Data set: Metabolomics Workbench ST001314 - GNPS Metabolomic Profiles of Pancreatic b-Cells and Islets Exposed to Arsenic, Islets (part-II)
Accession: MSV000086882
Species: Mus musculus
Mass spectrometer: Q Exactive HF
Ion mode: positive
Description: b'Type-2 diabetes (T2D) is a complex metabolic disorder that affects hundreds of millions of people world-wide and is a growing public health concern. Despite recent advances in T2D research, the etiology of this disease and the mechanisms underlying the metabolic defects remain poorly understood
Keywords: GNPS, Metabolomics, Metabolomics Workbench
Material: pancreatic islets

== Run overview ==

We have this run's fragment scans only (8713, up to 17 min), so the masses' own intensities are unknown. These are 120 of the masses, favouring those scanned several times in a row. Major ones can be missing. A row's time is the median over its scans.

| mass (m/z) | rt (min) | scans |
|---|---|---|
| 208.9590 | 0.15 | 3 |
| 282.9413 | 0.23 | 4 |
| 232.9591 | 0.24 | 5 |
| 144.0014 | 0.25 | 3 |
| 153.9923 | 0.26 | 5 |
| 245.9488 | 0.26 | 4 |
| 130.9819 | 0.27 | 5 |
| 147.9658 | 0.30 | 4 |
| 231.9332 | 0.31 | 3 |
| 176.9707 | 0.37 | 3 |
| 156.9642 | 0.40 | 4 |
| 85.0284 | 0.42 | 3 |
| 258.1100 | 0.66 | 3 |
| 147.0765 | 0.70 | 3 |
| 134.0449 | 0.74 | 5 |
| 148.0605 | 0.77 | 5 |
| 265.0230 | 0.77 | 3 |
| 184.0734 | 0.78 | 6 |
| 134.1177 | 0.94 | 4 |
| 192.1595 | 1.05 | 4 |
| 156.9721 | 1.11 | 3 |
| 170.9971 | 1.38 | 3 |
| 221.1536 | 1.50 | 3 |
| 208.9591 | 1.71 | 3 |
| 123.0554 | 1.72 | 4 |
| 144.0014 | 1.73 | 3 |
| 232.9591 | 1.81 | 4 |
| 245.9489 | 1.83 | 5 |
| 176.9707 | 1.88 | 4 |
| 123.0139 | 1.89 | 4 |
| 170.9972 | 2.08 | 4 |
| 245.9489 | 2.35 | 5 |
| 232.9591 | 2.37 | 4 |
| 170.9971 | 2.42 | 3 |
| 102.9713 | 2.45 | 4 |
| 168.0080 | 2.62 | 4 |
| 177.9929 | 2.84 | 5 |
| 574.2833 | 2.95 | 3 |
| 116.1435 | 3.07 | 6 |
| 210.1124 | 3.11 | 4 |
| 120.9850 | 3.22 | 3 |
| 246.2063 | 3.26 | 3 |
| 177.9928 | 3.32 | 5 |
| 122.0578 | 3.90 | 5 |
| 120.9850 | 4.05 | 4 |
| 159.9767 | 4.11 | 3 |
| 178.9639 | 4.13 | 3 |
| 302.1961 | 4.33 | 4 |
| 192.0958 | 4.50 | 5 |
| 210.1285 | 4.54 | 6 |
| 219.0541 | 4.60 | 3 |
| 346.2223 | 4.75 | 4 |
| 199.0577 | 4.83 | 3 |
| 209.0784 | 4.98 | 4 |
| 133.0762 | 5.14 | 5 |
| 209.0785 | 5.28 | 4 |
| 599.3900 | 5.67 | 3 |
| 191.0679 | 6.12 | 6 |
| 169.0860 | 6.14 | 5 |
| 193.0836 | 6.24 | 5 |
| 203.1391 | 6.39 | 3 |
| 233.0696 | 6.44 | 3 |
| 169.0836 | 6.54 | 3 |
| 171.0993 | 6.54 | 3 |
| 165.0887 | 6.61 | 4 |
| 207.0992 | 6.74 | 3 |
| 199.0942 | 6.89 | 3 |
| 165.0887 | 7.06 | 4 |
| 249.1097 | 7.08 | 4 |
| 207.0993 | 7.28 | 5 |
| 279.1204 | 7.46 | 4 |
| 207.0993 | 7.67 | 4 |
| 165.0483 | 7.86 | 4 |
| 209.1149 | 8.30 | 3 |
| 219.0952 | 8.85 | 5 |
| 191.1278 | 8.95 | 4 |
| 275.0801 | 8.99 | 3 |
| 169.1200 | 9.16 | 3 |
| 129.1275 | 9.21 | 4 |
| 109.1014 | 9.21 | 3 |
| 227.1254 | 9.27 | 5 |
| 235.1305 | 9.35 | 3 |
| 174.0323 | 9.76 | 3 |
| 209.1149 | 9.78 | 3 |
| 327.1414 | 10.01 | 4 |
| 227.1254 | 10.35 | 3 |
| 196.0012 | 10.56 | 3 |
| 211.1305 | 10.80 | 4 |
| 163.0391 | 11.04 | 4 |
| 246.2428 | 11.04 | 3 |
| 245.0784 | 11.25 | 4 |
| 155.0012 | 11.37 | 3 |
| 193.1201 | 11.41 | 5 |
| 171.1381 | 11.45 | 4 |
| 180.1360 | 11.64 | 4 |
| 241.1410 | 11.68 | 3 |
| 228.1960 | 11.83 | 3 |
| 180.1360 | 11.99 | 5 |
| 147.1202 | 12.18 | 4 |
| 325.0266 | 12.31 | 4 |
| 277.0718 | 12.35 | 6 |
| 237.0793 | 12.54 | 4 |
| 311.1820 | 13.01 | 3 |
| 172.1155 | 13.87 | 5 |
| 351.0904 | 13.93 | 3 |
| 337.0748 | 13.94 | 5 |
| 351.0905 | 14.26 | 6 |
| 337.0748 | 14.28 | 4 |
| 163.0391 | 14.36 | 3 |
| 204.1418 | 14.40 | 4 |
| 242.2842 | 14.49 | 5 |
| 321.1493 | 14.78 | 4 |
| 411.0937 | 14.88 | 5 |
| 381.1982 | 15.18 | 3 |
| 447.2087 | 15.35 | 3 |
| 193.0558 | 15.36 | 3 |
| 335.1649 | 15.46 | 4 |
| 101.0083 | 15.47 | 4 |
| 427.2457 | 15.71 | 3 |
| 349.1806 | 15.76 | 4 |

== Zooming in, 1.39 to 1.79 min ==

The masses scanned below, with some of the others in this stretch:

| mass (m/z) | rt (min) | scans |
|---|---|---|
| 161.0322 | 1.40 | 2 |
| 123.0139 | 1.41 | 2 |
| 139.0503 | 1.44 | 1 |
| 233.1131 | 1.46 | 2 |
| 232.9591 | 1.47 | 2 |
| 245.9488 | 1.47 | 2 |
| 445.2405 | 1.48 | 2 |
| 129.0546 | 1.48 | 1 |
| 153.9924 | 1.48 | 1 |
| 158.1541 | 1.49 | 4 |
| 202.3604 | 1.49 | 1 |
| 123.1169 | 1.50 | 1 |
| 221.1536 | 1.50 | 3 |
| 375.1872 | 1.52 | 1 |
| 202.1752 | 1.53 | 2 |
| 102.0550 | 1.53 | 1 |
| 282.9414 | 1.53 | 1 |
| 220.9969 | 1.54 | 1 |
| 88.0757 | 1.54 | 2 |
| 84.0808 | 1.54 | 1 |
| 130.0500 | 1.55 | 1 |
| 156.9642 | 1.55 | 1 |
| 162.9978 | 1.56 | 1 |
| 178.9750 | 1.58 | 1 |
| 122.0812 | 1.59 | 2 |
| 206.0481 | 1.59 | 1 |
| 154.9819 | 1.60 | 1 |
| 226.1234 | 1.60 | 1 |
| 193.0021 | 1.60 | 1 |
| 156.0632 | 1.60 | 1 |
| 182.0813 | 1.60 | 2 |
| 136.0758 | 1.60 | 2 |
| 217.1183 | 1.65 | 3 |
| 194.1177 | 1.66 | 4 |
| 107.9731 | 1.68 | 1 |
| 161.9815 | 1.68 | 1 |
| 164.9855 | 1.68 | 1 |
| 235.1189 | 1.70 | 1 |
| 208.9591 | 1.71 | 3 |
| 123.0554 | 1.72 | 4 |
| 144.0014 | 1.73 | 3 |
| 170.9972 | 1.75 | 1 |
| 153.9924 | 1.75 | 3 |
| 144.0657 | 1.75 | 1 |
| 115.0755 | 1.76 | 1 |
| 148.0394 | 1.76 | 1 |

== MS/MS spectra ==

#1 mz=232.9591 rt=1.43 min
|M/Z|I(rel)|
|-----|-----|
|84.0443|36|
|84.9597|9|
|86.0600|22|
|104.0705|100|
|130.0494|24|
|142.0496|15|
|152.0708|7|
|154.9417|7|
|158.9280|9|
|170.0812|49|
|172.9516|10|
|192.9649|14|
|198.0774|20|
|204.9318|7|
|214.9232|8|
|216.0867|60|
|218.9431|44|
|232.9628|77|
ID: Reads as inorganic or metal-containing ion. Estimated probability 0.80.

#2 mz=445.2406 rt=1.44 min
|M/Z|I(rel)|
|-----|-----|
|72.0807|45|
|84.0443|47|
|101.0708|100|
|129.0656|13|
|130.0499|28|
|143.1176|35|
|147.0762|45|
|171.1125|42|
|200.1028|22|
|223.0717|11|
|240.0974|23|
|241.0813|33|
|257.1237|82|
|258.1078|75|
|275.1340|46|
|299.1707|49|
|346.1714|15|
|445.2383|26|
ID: C18H33N6O7+; most likely C18H32N6O7 as [M+H]+. No structure assigned. Estimated probability 1.00. Likely class: Polypeptides.
Peak assignments: m/z 72.0807 C4H10N+; m/z 84.0443 C4H6NO+; m/z 101.0708 C4H9N2O+; m/z 129.0656 C5H9N2O2+; m/z 130.0499 C5H8NO3+; m/z 143.1176 C7H15N2O+; m/z 147.0762 C5H11N2O3+; m/z 171.1125 C8H15N2O2+; m/z 200.1028 C8H14N3O3+; m/z 240.0974 C10H14N3O4+; m/z 241.0813 C10H13N2O5+; m/z 257.1237 C10H17N4O4+; m/z 258.1078 C10H16N3O5+; m/z 275.1340 C10H19N4O5+; m/z 299.1707 C13H23N4O4+; m/z 346.1714 C13H24N5O6+ (loss of C5H9NO); m/z 445.2383 precursor
Chance of each structure for C18H32N6O7 [M+H]+: CC(NC(=O)C(N)C(C)C)C(=O)NC(CCC(N)=O)C(=O)NC(CCC(N)=O)C(=O)O (in silico): 13%; other: 87%

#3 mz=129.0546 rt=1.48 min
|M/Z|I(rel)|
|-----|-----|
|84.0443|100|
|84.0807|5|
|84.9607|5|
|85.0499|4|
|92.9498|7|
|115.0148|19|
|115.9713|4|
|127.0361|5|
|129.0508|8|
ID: Ion formula probably C6H9O3+. Much of the strong signal is not assigned to this ion.

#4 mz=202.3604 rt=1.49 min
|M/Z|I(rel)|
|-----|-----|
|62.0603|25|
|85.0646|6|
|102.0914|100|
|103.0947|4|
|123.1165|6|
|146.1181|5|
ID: Unknown.

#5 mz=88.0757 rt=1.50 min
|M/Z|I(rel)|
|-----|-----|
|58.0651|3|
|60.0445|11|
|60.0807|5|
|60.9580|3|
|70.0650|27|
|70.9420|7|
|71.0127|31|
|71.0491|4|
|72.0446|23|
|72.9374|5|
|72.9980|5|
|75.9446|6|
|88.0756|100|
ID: C4H10NO+; most likely C4H9NO as [M+H]+. No structure assigned. Estimated probability 0.96.
Peak assignments: m/z 58.0651 C3H8N+ (loss of CH2O); m/z 60.0445 C2H6NO+ (loss of C2H4); m/z 60.0807 C3H10N+ (loss of CO); m/z 70.0650 C4H8N+ (loss of H2O); m/z 71.0491 C4H7O+ (loss of NH3); m/z 72.0446 C3H6NO+ (loss of CH4); m/z 88.0756 precursor
Chance of each structure for C4H9NO [M+H]+: Dimethylacetamide, CC(=O)N(C)C: 31%; Isobutyramide, CC(C)C(N)=O: 6%; other: 63%

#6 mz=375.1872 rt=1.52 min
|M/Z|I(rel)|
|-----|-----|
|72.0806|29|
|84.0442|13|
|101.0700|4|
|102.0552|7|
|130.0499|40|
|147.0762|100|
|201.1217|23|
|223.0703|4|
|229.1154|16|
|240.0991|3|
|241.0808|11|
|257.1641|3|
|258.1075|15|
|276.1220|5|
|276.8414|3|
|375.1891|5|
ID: [M+H]+ of C15H26N4O7; a weak lead is Leu-Asp-Gln, CC(C)CC(N)C(=O)NC(CC(=O)O)C(=O)NC(CCC(N)=O)C(=O)O or something close to it. Estimated probability 0.51.
Peak assignments: m/z 72.0806 C4H10N+; m/z 84.0442 C4H6NO+; m/z 101.0700 C4H9N2O+; m/z 102.0552 C4H8NO2+; m/z 130.0499 C5H8NO3+; m/z 147.0762 C5H11N2O3+; m/z 241.0808 C10H13N2O5+; m/z 258.1075 C10H16N3O5+; m/z 375.1891 precursor

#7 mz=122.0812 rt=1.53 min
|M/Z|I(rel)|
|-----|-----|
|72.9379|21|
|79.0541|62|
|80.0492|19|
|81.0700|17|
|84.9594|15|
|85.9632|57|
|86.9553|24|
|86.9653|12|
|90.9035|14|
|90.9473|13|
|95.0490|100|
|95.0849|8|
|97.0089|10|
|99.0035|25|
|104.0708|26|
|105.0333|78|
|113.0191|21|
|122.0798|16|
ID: Composition C4H12NO3+; not identified further. Another ion of the same compound would help confirm this. Much of the strong signal is not assigned to this ion.

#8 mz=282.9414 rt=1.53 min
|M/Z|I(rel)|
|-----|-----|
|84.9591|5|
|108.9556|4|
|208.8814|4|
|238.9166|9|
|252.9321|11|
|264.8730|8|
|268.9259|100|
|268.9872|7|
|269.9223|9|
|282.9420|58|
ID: Reads as inorganic or metal-containing ion. Estimated probability 0.80.

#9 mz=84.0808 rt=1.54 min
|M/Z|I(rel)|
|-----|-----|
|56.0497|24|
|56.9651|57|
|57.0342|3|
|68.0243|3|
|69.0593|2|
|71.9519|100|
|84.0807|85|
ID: Composition C5H10N+; not identified further.

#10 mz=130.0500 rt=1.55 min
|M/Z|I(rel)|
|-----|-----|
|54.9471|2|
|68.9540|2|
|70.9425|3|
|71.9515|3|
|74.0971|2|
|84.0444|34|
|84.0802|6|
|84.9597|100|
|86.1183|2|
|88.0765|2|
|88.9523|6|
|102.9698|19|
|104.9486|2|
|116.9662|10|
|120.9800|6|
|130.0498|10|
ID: Composition C5H8NO3+; not identified further. May be an in-source fragment. Much of the strong signal is not assigned to this ion.

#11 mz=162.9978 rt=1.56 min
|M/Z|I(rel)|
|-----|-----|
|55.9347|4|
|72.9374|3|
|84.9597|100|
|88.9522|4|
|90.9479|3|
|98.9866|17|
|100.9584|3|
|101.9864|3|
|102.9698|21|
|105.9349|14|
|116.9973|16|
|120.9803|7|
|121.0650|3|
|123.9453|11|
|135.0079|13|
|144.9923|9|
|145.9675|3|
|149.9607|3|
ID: Reads as inorganic or metal-containing ion. Estimated probability 0.80.

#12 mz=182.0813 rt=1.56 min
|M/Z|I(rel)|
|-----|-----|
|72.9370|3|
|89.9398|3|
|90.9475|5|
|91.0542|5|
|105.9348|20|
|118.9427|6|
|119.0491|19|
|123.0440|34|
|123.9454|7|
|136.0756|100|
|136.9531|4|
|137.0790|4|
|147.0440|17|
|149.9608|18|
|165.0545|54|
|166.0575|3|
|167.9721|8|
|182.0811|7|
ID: Best structure, with high confidence: Tyrosine, NC(Cc1ccc(O)cc1)C(=O)O (C9H11NO3, [M+H]+). Estimated probability 0.99. Likely class: Carboxylic acids and derivatives.
Peak assignments: m/z 91.0542 C7H7+ benzyl/tropylium; m/z 119.0491 C8H7O+ (loss of CH5NO2); m/z 123.0440 C7H7O2+ (loss of C2H5NO); m/z 136.0756 C8H10NO+ tyrosine immonium; m/z 147.0440 C9H7O2+ (loss of H2O + NH3); m/z 165.0545 C9H9O3+ (loss of NH3); m/z 182.0811 precursor
Chance of each structure for C9H11NO3 [M+H]+: Tyrosine, NC(Cc1ccc(O)cc1)C(=O)O: 99%; other: 1%

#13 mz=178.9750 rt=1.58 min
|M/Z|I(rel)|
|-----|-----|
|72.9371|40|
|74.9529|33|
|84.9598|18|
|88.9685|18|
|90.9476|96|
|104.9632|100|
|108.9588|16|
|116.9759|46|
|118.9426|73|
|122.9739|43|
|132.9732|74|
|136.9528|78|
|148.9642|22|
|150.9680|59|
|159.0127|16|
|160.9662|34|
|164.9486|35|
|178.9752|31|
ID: Reads as inorganic or metal-containing ion. Estimated probability 0.80.

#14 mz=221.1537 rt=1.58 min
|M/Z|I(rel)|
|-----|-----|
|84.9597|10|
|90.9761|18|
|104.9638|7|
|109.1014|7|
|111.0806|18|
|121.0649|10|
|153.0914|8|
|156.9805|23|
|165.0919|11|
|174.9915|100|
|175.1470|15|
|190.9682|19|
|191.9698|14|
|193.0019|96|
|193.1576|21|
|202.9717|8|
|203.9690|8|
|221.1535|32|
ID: Ion formula probably C14H21O2+. Much of the strong signal is not assigned to this ion.

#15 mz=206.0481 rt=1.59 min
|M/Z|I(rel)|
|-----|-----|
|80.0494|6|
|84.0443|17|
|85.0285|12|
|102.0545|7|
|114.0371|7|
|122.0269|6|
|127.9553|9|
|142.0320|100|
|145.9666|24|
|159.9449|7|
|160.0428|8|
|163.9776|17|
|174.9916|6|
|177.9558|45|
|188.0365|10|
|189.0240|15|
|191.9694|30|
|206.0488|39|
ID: Composition C7H12NO4S+; not identified further. Estimated probability 0.94. Likely class: Carboxylic acids and derivatives.
Peak assignments: m/z 80.0494 C5H6N+; m/z 84.0443 C4H6NO+; m/z 85.0285 C4H5O2+; m/z 102.0545 C4H8NO2+; m/z 114.0371 C5H8NS+ (loss of C2H4O4); m/z 122.0269 C3H8NO2S+ (loss of C4H4O2); m/z 142.0320 C6H8NOS+ (loss of CH2O2 + H2O); m/z 145.9666 C4H2O4S+•; m/z 160.0428 C6H10NO2S+ (loss of CH2O2); m/z 188.0365 C7H10NO3S+ (loss of H2O); m/z 206.0488 precursor

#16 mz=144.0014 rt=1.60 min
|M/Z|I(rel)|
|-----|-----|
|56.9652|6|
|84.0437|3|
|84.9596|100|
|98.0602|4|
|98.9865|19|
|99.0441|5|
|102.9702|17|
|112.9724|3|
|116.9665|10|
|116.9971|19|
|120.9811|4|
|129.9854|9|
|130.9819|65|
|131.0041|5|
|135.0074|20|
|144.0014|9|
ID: Reads as inorganic or metal-containing ion. Estimated probability 0.80.

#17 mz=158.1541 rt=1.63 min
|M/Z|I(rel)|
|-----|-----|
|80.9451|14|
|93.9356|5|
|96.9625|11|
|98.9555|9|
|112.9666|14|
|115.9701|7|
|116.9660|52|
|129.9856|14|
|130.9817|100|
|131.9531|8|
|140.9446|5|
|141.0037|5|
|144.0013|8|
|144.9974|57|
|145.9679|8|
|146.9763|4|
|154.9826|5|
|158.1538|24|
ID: Ion formula probably C9H20NO+. This scan alone may not settle the call. Much of the strong signal is not assigned to this ion.

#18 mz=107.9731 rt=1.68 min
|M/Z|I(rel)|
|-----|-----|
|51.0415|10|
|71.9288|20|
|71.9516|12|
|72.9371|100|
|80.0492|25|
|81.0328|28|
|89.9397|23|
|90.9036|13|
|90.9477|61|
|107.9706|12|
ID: Reads as inorganic or metal-containing ion. Estimated probability 0.80.

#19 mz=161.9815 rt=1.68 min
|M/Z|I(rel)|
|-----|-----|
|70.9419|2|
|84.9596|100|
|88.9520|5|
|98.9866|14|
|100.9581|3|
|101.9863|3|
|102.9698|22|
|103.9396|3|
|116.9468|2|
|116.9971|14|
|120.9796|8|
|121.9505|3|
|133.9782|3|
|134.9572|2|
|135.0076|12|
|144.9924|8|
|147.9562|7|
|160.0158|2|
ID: Reads as inorganic or metal-containing ion. Estimated probability 0.80.

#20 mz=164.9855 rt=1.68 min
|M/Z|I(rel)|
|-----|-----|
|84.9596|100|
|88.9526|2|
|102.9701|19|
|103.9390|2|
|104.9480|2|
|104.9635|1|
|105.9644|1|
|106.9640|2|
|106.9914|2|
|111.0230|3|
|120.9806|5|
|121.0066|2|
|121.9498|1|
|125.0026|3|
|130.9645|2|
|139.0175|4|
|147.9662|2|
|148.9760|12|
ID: Reads as inorganic or metal-containing ion. Estimated probability 0.80.

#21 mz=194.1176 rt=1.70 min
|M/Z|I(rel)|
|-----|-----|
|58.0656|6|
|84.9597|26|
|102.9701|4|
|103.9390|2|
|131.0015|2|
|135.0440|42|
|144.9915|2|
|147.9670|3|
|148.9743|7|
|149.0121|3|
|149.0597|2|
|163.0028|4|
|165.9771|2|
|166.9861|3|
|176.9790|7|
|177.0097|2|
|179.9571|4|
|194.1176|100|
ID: C11H16NO2+; most likely C11H15NO2 as [M+H]+. No structure assigned. This scan alone may not settle the call. Estimated probability 0.86.
Peak assignments: m/z 58.0656 C3H8N+; m/z 135.0440 C8H7O2+ (loss of C3H9N); m/z 194.1176 precursor
Chance of each structure for C11H15NO2 [M+H]+: 1,3-Benzodioxolylbutanamine, CCC(N)Cc1ccc2c(c1)OCO2: 6%; CCC(N)Cc1ccc2cc1OCO2: 5%; CNC(C)Cc1cccc(C(=O)O)c1 (in silico): 3%; other: 86%

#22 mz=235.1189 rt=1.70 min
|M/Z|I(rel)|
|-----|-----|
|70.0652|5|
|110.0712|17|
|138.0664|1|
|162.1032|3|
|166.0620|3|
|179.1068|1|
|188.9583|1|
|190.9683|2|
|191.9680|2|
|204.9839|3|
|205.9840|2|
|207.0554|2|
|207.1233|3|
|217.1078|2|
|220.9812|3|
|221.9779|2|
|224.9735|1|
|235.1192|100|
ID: [M+H]+ of C11H14N4O2, probably Cyclo(his-pro), O=C1C(Cc2cnc[nH]2)N=C(O)C2CCCN12. Estimated probability 0.84.
Peak assignments: m/z 70.0652 C4H8N+ pyrrolinium (proline/pyrrolidine immonium); m/z 110.0712 C5H8N3+ histidine immonium; m/z 138.0664 C6H8N3O+ (loss of C5H7NO); m/z 162.1032 C9H12N3+ (loss of C2H3NO2); m/z 207.1233 C10H15N4O+ (loss of CO); m/z 217.1078 C11H13N4O+ (loss of H2O); m/z 235.1192 precursor
Chance of each structure: Cyclo(his-pro), O=C1C(Cc2cnc[nH]2)N=C(O)C2CCCN12 as [M+H]+: 84%; Histidylproline, NC(Cc1c[nH]cn1)C(=O)N1CCCC1C(=O)O as [M+H-H2O]+: 4%; other: 12%

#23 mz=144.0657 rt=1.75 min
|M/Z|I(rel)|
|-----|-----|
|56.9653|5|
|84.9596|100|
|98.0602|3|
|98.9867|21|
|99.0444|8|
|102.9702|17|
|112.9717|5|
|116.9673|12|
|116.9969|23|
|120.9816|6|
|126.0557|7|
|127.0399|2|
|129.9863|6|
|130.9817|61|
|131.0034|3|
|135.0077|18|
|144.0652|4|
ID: Ion formula probably C6H10NO3+. This spectrum alone may not be enough to confirm it. Much of the strong signal is not assigned to this ion.

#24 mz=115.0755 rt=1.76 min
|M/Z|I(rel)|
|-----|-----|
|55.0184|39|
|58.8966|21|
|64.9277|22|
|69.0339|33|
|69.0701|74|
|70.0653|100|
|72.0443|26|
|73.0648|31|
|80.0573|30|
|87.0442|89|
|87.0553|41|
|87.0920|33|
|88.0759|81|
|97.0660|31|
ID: Neutral losses: H2O to 97.0660, C2H4 to 87.0442, CH2O2 to 69.0701, C2H6O to 69.0339.

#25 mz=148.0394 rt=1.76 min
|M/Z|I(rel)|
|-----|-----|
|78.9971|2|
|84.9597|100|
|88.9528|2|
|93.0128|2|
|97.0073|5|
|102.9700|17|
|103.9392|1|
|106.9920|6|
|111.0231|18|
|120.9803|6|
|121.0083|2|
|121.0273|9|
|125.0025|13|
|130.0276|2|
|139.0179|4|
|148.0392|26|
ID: Likely calcium adduct ion: CaC2H10N3O2+. Estimated probability 0.51.

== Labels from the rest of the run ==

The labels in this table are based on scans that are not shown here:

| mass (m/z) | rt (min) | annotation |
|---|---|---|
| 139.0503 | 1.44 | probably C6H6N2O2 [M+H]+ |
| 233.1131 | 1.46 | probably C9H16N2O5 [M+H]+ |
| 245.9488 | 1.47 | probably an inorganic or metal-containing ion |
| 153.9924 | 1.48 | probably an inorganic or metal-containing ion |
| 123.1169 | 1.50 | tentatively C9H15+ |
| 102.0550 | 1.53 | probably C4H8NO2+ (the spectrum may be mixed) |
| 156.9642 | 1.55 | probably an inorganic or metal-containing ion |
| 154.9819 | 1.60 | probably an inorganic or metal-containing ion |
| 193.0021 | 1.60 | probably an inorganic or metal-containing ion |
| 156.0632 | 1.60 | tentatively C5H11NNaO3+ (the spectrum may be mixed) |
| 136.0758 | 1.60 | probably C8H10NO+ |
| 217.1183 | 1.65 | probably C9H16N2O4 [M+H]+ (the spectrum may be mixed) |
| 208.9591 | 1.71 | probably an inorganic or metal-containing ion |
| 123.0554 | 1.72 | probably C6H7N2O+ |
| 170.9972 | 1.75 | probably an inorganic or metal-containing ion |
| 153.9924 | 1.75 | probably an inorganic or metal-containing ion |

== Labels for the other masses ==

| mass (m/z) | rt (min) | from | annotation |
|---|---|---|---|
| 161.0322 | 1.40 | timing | probably [M+Na]+ of the molecule that gives 139.0503 (C6H6N2O2) |
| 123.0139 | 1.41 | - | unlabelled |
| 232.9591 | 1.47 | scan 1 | probably an inorganic or metal-containing ion |
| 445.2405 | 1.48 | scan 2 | probably C18H32N6O7 [M+H]+ |
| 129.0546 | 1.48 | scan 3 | tentatively C6H9O3+ (the spectrum may be mixed) |
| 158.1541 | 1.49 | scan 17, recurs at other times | tentatively C9H20NO+ (the spectrum may be mixed) (perhaps background, or a peak's tail) |
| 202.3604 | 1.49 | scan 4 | unlabelled |
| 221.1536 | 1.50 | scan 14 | tentatively C14H21O2+ (the spectrum may be mixed) |
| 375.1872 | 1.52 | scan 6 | tentatively Leu-Asp-Gln or an isomer, C15H26N4O7 [M+H]+ |
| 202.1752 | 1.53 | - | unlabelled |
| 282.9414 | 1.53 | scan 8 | probably an inorganic or metal-containing ion |
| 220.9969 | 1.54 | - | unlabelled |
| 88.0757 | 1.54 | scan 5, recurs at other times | probably C4H9NO [M+H]+ (perhaps background, or a peak's tail) |
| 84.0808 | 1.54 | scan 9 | probably C5H10N+ |
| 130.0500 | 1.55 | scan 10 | probably C5H8NO3+ (the spectrum may be mixed) |
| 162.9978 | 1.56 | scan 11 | probably an inorganic or metal-containing ion |
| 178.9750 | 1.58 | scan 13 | probably an inorganic or metal-containing ion |
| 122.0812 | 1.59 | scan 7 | probably C4H12NO3+ (the spectrum may be mixed) |
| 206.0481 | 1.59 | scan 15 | C7H12NO4S+ |
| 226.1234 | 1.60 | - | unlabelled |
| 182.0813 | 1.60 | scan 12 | Tyrosine, C9H11NO3 [M+H]+ |
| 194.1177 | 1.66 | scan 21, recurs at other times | probably C11H15NO2 [M+H]+ (perhaps background, or a peak's tail) |
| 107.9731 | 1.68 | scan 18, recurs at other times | probably an inorganic or metal-containing ion (perhaps background, or a peak's tail) |
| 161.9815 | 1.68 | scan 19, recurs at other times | probably an inorganic or metal-containing ion (perhaps background, or a peak's tail) |
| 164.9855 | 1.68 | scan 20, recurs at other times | probably an inorganic or metal-containing ion (perhaps background, or a peak's tail) |
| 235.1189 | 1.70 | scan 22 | likely Cyclo(his-pro), C11H14N4O2 [M+H]+ |
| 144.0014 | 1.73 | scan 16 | probably an inorganic or metal-containing ion |
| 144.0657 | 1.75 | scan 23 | tentatively C6H10NO3+ (the spectrum may be mixed) |
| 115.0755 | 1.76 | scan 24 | unlabelled |
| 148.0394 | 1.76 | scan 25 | probably a calcium adduct ion |

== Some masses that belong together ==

- At 1.44 min, 2 masses probably come from one molecule, C6H6N2O2: 139.0503 [M+H]+ and 161.0322 [M+Na]+.